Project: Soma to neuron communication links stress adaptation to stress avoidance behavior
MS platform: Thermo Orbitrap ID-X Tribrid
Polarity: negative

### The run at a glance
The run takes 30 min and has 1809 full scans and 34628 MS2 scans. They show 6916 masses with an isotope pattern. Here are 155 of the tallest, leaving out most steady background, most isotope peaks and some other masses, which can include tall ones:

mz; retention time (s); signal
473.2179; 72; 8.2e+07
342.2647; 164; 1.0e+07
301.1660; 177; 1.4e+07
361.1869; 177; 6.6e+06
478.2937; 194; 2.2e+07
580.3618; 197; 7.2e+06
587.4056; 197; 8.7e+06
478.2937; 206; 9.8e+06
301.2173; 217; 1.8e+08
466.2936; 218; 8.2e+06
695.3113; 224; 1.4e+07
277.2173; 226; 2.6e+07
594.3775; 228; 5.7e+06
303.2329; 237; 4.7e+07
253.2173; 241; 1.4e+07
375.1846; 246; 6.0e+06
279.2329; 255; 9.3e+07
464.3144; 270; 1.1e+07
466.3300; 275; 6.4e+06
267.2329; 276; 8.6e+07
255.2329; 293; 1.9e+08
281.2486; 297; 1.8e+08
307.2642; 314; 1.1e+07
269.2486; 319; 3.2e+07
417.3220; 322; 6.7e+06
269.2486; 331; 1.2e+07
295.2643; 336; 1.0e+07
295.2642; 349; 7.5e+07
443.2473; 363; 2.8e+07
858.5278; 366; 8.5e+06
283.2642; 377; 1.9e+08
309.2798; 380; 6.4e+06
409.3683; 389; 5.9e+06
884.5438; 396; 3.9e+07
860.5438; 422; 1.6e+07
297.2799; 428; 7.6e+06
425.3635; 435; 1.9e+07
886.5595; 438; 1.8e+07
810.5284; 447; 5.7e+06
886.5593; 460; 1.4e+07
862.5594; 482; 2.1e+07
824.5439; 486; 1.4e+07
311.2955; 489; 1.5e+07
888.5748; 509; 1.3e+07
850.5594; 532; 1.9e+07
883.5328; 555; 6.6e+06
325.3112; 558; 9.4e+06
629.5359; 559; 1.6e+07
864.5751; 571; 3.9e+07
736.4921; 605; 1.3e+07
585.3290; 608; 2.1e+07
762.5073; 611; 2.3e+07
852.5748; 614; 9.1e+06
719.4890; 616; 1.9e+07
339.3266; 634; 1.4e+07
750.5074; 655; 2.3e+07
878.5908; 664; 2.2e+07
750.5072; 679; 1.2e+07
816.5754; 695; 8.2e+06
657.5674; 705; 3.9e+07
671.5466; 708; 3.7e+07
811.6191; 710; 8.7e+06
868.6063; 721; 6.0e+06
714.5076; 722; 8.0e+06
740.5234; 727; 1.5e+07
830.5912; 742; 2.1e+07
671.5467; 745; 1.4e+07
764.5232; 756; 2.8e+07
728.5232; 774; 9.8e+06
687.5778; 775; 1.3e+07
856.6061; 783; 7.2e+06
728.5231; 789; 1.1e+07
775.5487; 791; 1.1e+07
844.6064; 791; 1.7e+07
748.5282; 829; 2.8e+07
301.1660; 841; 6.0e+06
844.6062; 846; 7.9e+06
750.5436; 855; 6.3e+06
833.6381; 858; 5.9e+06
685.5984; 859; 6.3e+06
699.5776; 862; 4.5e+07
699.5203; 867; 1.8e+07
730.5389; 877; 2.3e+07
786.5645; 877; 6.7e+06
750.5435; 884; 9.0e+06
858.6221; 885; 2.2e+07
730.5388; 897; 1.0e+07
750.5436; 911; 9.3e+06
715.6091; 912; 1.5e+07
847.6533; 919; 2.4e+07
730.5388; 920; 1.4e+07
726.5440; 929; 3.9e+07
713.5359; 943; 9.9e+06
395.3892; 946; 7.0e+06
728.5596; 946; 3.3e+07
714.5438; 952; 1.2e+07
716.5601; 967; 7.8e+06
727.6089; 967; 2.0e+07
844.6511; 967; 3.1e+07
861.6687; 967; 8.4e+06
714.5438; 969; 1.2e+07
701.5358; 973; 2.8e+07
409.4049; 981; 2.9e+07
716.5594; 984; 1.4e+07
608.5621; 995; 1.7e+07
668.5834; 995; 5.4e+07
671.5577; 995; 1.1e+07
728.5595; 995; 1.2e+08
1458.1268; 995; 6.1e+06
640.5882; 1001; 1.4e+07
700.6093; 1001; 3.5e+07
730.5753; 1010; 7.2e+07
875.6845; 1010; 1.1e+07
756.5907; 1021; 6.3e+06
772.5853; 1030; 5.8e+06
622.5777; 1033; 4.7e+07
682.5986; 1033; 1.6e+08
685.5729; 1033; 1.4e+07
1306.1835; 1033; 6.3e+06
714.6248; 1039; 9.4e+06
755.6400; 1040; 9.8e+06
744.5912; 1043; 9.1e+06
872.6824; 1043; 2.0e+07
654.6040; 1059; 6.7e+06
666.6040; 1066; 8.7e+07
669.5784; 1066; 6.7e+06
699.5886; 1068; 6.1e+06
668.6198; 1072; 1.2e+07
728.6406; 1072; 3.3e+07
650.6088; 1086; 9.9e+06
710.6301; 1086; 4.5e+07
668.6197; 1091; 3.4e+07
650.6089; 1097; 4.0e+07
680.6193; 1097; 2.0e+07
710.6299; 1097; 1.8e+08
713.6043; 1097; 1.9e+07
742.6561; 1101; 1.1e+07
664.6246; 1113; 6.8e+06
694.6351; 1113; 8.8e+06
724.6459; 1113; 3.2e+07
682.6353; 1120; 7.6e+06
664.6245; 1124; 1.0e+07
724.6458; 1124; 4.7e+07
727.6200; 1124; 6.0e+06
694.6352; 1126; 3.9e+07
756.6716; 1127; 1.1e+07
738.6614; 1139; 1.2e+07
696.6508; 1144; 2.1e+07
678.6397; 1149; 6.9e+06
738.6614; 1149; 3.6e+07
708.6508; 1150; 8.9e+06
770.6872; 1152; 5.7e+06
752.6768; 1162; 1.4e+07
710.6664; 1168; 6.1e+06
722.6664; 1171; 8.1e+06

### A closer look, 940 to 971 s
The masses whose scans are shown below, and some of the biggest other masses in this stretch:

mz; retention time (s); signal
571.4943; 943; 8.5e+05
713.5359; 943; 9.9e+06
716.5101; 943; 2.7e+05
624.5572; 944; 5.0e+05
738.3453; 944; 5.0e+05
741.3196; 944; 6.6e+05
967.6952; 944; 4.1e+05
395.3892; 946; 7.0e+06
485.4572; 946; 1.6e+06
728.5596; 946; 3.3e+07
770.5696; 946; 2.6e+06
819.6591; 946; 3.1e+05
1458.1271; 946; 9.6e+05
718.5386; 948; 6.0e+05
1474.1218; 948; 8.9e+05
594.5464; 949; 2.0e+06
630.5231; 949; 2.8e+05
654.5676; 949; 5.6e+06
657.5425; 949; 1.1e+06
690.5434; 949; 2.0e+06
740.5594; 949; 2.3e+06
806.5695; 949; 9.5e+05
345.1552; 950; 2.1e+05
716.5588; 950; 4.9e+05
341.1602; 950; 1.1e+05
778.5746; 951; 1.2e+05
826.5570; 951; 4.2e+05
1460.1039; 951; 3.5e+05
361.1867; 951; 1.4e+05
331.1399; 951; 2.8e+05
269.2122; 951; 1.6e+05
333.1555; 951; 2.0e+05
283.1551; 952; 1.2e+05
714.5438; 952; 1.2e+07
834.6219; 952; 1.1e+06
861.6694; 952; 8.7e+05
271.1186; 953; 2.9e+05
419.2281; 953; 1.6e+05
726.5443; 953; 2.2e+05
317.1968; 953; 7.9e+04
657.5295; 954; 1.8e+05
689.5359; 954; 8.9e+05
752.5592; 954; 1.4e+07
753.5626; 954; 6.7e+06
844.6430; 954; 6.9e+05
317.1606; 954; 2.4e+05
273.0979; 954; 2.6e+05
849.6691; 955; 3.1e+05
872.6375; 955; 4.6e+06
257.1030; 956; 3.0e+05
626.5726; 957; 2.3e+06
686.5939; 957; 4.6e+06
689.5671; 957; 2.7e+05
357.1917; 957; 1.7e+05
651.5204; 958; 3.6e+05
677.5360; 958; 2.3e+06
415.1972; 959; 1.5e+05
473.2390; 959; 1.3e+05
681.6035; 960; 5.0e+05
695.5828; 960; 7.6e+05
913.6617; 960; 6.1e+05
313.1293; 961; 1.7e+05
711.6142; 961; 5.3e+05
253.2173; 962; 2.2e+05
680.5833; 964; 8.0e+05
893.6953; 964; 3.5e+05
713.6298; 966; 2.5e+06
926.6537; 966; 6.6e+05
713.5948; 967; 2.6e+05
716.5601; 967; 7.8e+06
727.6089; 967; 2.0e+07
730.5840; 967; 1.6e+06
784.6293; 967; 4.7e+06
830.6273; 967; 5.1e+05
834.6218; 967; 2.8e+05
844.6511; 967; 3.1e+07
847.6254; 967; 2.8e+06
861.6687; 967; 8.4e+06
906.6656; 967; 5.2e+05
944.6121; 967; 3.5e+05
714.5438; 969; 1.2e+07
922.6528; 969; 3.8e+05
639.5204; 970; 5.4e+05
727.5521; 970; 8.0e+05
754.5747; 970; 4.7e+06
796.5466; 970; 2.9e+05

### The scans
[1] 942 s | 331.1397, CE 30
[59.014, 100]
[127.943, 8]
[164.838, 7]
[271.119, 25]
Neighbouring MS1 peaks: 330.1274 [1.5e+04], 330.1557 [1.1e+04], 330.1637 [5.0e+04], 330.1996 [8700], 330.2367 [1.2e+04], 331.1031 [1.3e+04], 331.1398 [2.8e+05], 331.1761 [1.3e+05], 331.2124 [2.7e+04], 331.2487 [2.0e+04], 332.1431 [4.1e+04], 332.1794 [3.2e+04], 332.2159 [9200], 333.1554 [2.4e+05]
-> Peaks explained: 271.119 C13H19O6-, 59.014 C2H3O2-. Ion formula C15H23O8-; adduct and structure open.

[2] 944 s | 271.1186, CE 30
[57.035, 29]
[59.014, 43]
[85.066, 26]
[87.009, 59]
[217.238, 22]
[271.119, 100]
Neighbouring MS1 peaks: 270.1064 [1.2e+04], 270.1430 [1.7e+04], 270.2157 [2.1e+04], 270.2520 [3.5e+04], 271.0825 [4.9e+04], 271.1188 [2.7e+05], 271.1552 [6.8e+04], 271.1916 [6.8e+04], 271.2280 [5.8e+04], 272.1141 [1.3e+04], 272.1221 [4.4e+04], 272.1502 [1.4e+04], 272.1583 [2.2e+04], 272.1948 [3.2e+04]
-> Tentative composition C13H19O6-.

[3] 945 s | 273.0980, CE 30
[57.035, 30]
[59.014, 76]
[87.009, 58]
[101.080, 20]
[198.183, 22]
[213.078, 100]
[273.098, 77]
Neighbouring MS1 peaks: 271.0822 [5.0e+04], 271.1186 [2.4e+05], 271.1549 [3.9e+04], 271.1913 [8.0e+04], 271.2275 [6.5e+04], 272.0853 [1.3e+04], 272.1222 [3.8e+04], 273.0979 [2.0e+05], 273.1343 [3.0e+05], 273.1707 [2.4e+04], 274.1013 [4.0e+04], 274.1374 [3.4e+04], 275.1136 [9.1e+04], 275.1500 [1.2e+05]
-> Assigned product ions: 213.078 C10H13O5-, 87.009 C3H3O3-, 59.014 C2H3O2-. Ion formula C12H17O7-; adduct and structure open.

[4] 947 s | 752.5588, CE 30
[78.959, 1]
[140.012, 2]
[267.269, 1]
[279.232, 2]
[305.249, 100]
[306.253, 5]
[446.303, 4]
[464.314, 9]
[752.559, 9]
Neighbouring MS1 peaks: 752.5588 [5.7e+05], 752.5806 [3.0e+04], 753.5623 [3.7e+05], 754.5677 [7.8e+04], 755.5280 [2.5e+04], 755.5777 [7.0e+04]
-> Ion C43H79NO7P-, likely [M-H]- of C43H80NO7P; structure open. Likely class: Glycerophospholipids.

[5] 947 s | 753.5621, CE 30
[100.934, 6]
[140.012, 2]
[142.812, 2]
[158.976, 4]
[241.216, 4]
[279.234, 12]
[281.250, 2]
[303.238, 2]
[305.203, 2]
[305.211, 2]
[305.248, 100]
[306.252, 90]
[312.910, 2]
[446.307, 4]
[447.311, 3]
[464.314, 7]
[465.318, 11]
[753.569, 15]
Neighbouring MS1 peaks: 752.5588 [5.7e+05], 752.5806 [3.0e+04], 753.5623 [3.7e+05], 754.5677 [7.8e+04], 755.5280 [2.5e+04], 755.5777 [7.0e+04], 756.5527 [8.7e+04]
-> Ion formula C43H79NO7P-; adduct and structure open. What was isolated is the M+1 isotope of that ion.

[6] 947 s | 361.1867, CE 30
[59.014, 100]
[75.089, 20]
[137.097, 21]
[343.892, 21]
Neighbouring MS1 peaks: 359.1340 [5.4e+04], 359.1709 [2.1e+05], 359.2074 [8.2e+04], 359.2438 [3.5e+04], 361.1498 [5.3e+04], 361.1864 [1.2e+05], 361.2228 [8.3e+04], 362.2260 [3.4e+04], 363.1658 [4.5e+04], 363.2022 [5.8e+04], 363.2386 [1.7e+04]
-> Peaks explained: 137.097 C9H13O-, 59.014 C2H3O2-. Ion formula C17H29O8-; adduct and structure open.

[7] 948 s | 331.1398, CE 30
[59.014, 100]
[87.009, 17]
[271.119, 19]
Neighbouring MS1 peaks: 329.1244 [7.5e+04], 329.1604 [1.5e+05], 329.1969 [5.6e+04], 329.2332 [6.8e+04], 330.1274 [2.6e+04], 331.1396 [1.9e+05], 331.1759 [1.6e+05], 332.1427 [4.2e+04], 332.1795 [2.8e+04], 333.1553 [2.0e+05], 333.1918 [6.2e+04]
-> Assigned ions: 271.119 C13H19O6-, 87.009 C3H3O3-, 59.014 C2H3O2-. Ion formula C15H23O8-; adduct and structure open.

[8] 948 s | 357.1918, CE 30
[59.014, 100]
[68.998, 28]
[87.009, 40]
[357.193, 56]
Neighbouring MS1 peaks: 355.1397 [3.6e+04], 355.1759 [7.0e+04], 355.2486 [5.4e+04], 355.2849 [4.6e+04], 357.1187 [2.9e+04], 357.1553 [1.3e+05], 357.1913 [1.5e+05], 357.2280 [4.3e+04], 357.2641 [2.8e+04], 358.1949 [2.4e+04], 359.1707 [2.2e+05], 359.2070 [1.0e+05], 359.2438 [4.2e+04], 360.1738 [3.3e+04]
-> Fragment formulas: 87.009 C3H3O3-, 59.014 C2H3O2-. Ion formula C18H29O7-; adduct and structure open.

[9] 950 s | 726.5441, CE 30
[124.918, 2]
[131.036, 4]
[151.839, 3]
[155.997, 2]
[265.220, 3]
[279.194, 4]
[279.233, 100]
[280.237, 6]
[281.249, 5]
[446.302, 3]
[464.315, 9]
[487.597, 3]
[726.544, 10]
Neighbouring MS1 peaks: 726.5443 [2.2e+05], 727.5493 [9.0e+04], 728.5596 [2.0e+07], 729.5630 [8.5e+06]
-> Ion C41H77NO7P-, likely [M-H]- of C41H78NO7P; structure open. Likely class: Glycerophospholipids.

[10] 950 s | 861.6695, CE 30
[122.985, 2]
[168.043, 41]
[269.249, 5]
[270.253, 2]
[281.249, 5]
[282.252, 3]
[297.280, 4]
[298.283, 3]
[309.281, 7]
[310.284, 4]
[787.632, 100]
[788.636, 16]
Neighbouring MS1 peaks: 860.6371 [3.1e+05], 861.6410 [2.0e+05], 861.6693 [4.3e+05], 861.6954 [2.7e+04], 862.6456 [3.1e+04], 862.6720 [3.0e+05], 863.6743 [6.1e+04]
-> Assigned ions: 787.632 C44H88N2O7P-, 168.043 C4H11NO4P-. Lipid SM 40:1;O3 (C45H91N2O7P, [M+CH3COO]-); chains and positions are not fixed.

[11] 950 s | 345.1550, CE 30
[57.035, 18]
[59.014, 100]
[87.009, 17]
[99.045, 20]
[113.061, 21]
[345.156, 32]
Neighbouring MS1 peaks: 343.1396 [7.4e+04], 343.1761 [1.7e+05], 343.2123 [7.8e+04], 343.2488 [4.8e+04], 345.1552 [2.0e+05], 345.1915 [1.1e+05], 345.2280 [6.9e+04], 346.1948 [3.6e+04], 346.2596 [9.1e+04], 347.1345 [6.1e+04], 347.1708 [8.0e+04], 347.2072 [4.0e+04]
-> Ion formula C16H25O8-; adduct and structure open.

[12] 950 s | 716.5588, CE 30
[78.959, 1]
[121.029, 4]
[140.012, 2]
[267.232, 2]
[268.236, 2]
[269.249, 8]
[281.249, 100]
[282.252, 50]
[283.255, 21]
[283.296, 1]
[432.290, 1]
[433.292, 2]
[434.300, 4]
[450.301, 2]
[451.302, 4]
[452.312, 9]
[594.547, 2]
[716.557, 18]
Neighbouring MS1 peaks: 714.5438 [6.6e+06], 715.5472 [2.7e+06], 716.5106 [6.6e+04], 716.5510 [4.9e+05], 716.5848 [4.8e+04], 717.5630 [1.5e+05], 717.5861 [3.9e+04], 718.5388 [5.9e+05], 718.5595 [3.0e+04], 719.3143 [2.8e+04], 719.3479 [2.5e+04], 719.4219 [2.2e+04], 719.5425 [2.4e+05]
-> Ion C40H79NO7P-, likely [M-H]- of C40H80NO7P; structure open. Likely class: Glycerophospholipids.

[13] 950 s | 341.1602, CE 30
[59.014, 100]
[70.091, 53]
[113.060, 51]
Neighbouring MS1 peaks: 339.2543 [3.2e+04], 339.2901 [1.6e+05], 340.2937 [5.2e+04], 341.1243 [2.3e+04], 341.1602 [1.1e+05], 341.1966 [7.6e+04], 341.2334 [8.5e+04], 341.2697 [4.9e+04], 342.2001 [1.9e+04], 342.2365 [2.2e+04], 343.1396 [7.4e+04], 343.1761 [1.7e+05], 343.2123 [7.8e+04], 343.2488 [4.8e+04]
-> Ion formula C17H25O7-; adduct and structure open.

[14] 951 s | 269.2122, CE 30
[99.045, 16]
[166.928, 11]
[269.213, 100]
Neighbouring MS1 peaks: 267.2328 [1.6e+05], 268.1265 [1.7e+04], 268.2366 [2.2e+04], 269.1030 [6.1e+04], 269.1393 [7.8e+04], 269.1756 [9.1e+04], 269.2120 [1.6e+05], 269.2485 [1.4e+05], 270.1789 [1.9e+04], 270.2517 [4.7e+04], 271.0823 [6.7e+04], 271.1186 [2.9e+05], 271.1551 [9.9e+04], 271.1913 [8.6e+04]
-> Tentative composition C16H29O3-. Another ion of the same compound would help confirm this. The spectrum may be mixed.

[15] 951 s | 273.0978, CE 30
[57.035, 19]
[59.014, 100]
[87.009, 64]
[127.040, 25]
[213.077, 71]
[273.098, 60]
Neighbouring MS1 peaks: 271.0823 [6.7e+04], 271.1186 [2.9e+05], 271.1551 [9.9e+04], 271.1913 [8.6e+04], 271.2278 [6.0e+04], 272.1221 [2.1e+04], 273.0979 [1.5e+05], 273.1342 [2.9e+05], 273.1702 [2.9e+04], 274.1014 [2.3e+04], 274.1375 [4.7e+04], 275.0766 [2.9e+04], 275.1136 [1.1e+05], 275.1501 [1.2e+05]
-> Ion formula C12H17O7-; adduct and structure open.

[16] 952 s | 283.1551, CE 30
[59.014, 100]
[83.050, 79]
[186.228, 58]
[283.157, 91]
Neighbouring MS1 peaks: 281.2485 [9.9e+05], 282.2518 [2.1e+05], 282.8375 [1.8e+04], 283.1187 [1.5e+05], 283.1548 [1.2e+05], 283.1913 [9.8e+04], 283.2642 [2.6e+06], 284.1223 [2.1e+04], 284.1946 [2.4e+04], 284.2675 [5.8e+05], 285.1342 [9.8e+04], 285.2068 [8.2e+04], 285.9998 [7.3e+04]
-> Fragment formulas: 83.050 C5H7O-, 59.014 C2H3O2-. Ion formula C15H23O5-; adduct and structure open.

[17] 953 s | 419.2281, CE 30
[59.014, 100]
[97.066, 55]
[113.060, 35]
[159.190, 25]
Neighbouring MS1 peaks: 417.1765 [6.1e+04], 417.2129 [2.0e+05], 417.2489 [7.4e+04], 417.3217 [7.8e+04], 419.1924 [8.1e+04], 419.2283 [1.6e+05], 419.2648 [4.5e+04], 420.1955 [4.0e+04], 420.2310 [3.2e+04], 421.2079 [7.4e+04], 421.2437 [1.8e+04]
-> Ion formula C20H35O9-; adduct and structure open.

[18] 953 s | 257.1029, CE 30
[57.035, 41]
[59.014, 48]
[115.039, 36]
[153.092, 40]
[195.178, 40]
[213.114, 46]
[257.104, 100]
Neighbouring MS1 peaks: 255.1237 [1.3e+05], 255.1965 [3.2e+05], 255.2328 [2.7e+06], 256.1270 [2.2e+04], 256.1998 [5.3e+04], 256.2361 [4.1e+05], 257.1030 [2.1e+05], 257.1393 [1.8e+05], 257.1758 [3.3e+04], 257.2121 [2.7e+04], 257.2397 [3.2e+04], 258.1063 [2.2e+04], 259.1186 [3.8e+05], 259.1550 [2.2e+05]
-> Fragment formulas: 213.114 C11H17O4-, 153.092 C9H13O2-, 115.039 C5H7O3-, 59.014 C2H3O2-, 57.035 C3H5O-. Ion formula C12H17O6-; adduct and structure open.

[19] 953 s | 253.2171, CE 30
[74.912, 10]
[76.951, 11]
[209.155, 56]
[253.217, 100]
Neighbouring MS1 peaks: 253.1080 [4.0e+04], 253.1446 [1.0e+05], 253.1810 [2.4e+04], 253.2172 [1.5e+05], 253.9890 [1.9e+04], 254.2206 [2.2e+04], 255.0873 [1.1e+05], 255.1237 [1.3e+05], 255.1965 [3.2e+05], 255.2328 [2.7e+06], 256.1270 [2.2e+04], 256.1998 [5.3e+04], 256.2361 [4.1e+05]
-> Ion formula C16H29O2-; adduct and structure open. May be an in-source fragment.

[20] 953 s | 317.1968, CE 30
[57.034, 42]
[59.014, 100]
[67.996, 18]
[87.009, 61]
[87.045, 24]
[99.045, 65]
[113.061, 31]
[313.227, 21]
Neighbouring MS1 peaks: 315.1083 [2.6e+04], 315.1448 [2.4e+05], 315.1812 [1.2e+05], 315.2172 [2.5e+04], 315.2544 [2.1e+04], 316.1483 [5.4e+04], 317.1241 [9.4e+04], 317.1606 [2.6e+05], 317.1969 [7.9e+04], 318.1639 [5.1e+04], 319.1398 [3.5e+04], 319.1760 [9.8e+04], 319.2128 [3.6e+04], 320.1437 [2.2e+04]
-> Ion formula C16H29O6-; adduct and structure open.

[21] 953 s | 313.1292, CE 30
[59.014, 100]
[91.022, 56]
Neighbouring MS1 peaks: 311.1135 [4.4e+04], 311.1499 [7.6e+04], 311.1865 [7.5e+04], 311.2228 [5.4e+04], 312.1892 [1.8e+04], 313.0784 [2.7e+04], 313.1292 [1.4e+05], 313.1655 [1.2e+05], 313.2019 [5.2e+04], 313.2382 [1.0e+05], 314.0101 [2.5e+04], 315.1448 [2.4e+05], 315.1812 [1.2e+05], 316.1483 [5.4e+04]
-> Ion formula C15H21O7-; adduct and structure open. Another ion of the same compound would help confirm this.

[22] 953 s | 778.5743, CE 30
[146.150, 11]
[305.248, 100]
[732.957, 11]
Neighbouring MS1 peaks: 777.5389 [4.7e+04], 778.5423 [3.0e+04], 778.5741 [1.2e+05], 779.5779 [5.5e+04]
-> Likely the lipid PE O-40:5 (C45H82NO7P, [M-H]-).

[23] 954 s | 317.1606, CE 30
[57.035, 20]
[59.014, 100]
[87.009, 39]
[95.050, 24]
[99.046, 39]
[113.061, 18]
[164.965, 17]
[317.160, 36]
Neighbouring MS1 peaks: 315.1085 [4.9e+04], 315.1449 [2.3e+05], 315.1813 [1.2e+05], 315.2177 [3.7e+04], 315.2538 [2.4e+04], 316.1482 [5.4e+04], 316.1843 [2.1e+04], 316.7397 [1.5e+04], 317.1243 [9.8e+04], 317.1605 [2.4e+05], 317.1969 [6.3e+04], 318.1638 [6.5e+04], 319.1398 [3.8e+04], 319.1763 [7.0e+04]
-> Ion formula C15H25O7-; adduct and structure open.

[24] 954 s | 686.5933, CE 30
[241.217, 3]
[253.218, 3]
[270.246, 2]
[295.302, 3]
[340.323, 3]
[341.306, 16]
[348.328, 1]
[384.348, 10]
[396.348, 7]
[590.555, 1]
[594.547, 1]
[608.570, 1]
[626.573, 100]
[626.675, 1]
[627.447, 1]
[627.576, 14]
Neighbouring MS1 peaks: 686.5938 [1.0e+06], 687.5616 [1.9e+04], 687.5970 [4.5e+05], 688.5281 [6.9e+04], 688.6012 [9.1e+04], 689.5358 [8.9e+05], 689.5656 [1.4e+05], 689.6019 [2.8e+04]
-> Assigned ions: 626.573 C38H76NO5-, 396.348 C24H46NO3-, 384.348 C23H46NO3-, 341.306 C21H41O3-. Ion formula C40H80NO7-; adduct and structure open. Likely class: Sphingolipids.

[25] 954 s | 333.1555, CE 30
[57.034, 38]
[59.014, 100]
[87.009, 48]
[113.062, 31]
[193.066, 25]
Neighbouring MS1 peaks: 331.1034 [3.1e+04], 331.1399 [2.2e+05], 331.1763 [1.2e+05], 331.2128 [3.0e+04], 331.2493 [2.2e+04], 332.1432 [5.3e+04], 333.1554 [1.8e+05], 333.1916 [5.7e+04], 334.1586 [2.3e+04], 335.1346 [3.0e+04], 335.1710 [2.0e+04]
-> Fragment formulas: 113.062 C6H9O2-, 87.009 C3H3O3-, 59.014 C2H3O2-, 57.034 C3H5O-. Ion formula C15H25O8-; adduct and structure open.

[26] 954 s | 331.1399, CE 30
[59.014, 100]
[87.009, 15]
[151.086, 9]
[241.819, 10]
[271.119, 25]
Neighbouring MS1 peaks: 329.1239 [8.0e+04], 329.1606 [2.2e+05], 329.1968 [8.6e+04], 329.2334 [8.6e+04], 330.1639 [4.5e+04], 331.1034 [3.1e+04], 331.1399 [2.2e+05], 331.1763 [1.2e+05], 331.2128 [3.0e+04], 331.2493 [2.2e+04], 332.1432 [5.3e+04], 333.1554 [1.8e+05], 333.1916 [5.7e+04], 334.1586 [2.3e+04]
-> Ion formula C15H23O8-; adduct and structure open.

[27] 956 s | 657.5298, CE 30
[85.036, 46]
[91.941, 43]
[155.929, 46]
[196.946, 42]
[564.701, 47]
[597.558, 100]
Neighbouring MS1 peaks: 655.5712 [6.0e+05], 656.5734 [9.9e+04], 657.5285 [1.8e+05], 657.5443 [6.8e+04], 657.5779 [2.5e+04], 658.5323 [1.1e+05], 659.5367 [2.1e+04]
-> Reads as inorganic or metal-containing ion.

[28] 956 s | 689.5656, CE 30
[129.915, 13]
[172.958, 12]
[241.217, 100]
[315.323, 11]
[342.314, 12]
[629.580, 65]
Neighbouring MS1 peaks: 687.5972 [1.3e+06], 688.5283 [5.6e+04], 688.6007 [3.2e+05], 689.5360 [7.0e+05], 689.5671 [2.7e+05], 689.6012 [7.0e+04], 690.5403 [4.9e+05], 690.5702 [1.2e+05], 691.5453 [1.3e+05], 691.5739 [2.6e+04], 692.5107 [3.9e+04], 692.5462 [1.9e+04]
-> Elutes with scan 24, and the two masses fit one molecule, C38H77NO5, as [M+CH3COO]- there and [M+NO3]- here. Without that clue: Tentative formulas, best first: C42H77N2O3S-, score 0.09. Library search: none. The spectrum may be mixed.

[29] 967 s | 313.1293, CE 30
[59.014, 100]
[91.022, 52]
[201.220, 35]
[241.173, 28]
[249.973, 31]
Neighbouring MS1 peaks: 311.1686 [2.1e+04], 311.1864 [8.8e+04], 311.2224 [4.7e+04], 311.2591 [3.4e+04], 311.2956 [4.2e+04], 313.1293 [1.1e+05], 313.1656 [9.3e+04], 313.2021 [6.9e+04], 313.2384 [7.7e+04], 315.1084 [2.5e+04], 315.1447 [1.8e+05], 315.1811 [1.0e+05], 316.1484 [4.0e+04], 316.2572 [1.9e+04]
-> Ion formula C15H21O7-; adduct and structure open. Another ion of the same compound would help confirm this. The spectrum may be mixed.

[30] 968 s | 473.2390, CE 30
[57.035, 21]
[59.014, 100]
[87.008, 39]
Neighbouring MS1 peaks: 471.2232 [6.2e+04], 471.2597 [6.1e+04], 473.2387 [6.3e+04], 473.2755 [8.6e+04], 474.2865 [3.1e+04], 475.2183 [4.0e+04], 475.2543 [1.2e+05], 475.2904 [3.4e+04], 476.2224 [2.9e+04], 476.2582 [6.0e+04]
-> Tentative composition C23H37O10-. Another ion of the same compound would help confirm this. The spectrum may be mixed.

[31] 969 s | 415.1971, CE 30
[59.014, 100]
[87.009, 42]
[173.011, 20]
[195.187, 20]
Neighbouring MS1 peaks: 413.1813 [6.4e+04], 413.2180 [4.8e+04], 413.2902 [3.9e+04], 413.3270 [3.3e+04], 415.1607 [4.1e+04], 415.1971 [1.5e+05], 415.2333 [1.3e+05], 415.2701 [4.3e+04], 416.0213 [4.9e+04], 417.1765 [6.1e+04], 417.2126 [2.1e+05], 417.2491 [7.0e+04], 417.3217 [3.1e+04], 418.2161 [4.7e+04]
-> Tentative composition C20H31O9-. The spectrum may be mixed.

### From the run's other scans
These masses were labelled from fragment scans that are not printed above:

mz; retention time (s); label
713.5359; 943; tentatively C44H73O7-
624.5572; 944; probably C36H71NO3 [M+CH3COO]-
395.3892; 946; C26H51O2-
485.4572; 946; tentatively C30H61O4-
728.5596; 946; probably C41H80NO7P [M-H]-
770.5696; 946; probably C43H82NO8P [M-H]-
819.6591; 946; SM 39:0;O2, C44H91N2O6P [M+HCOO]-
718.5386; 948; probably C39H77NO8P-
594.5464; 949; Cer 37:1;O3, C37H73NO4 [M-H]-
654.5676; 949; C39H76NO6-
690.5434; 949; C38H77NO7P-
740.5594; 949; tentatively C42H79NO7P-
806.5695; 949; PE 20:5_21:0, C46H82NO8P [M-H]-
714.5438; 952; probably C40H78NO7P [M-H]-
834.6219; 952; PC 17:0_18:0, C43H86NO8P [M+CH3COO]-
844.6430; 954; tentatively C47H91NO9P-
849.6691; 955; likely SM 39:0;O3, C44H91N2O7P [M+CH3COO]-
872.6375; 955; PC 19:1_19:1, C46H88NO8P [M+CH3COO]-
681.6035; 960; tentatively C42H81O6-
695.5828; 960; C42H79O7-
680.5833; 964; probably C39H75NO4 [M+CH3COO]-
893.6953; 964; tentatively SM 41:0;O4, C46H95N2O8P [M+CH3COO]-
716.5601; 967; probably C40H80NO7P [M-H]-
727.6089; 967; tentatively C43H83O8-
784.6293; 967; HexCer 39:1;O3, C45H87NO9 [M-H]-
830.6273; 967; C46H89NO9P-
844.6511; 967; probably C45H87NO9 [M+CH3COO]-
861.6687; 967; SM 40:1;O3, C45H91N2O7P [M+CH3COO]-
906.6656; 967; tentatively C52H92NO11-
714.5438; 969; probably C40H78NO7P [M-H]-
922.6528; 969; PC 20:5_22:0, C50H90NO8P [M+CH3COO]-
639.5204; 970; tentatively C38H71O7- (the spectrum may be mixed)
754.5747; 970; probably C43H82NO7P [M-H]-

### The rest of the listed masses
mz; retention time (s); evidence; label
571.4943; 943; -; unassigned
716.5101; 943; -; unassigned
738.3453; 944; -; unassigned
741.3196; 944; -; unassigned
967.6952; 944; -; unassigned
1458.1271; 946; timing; probably [2M-H]- of the molecule that gives 728.5596 (C41H80NO7P)
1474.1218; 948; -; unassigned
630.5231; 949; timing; probably [M+Cl]- of the molecule that gives 594.5464 (Cer 37:1;O3)
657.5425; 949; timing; probably [M+NO3]- of the molecule that gives 594.5464 (Cer 37:1;O3)
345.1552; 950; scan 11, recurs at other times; C16H25O8- (perhaps background, or a peak's tail)
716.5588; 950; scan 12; probably C40H80NO7P [M-H]-
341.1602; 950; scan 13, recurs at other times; C17H25O7- (perhaps background, or a peak's tail)
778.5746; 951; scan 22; likely PE O-40:5, C45H82NO7P [M-H]-
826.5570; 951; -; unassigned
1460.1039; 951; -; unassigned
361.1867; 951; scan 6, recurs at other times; C17H29O8- (perhaps background, or a peak's tail)
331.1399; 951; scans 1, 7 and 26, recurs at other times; C15H23O8- (perhaps background, or a peak's tail)
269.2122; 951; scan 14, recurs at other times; tentatively C16H29O3- (the spectrum may be mixed) (perhaps background, or a peak's tail)
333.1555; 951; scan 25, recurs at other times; C15H25O8- (perhaps background, or a peak's tail)
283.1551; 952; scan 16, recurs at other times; C15H23O5- (perhaps background, or a peak's tail)
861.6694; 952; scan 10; SM 40:1;O3, C45H91N2O7P [M+CH3COO]-
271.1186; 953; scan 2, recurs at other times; tentatively C13H19O6- (perhaps background, or a peak's tail)
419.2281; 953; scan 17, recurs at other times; C20H35O9- (perhaps background, or a peak's tail)
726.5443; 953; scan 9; probably C41H78NO7P [M-H]-
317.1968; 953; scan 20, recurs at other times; C16H29O6- (perhaps background, or a peak's tail)
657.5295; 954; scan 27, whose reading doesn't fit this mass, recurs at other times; unassigned (perhaps background, or a peak's tail)
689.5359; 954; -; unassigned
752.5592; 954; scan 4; probably C43H80NO7P [M-H]-
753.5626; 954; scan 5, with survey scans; probably an isotope peak of 752.5592
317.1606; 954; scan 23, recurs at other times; C15H25O7- (perhaps background, or a peak's tail)
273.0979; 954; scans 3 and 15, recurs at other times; C12H17O7- (perhaps background, or a peak's tail)
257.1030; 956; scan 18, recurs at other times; C12H17O6- (perhaps background, or a peak's tail)
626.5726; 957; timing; probably [M-H]- of the molecule that gives 686.5939 (C38H77NO5)
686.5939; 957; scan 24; C40H80NO7-, which with 626.5726 and 689.5671 fits [M+CH3COO]- of C38H77NO5
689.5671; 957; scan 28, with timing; probably [M+NO3]- of the molecule that gives 686.5939 (C38H77NO5)
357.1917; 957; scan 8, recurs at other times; C18H29O7- (perhaps background, or a peak's tail)
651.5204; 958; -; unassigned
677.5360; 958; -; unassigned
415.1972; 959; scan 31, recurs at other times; tentatively C20H31O9- (the spectrum may be mixed) (perhaps background, or a peak's tail)
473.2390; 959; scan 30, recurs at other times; tentatively C23H37O10- (the spectrum may be mixed) (perhaps background, or a peak's tail)
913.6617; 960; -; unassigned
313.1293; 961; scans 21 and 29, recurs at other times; probably C15H21O7- (perhaps background, or a peak's tail)
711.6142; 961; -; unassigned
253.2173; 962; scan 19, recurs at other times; C16H29O2- (perhaps background, or a peak's tail)
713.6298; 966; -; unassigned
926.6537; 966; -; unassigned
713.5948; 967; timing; probably [M+HCOO]- of the molecule that gives 727.6089 (tentatively C41H80O6)
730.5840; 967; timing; probably [M+NO3]- of the molecule that gives 727.6089 (tentatively C41H80O6)
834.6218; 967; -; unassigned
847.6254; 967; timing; probably [M+NO3]- of the molecule that gives 784.6293 (HexCer 39:1;O3)
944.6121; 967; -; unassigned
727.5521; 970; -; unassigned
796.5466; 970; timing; probably [M-H+CH3COONa]- of the molecule that gives 714.5438 (C40H78NO7P)

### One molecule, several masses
- At 946 s, 2 masses probably come from one molecule, C41H80NO7P: 728.5596 [M-H]- and 1458.1271 [2M-H]-.
- At 949 s, 3 masses probably come from one molecule, Cer 37:1;O3 (C37H73NO4): 594.5464 [M-H]-, 630.5231 [M+Cl]- and 657.5425 [M+NO3]-.
- At 957 s, 3 masses probably come from one molecule, C38H77NO5: 686.5939 [M+CH3COO]-, 626.5726 [M-H]- and 689.5671 [M+NO3]-.
- At 967 s, 2 masses probably come from one molecule, HexCer 39:1;O3 (C45H87NO9): 784.6293 [M-H]- and 847.6254 [M+NO3]-.
- At 967 s, 3 masses probably come from one molecule, C41H80O6: 727.6089 [M+CH3COO]-, 713.5948 [M+HCOO]- and 730.5840 [M+NO3]-.
- At 969 s, 2 masses probably come from one molecule, C40H78NO7P: 714.5438 [M-H]- and 796.5466 [M-H+CH3COONa]-.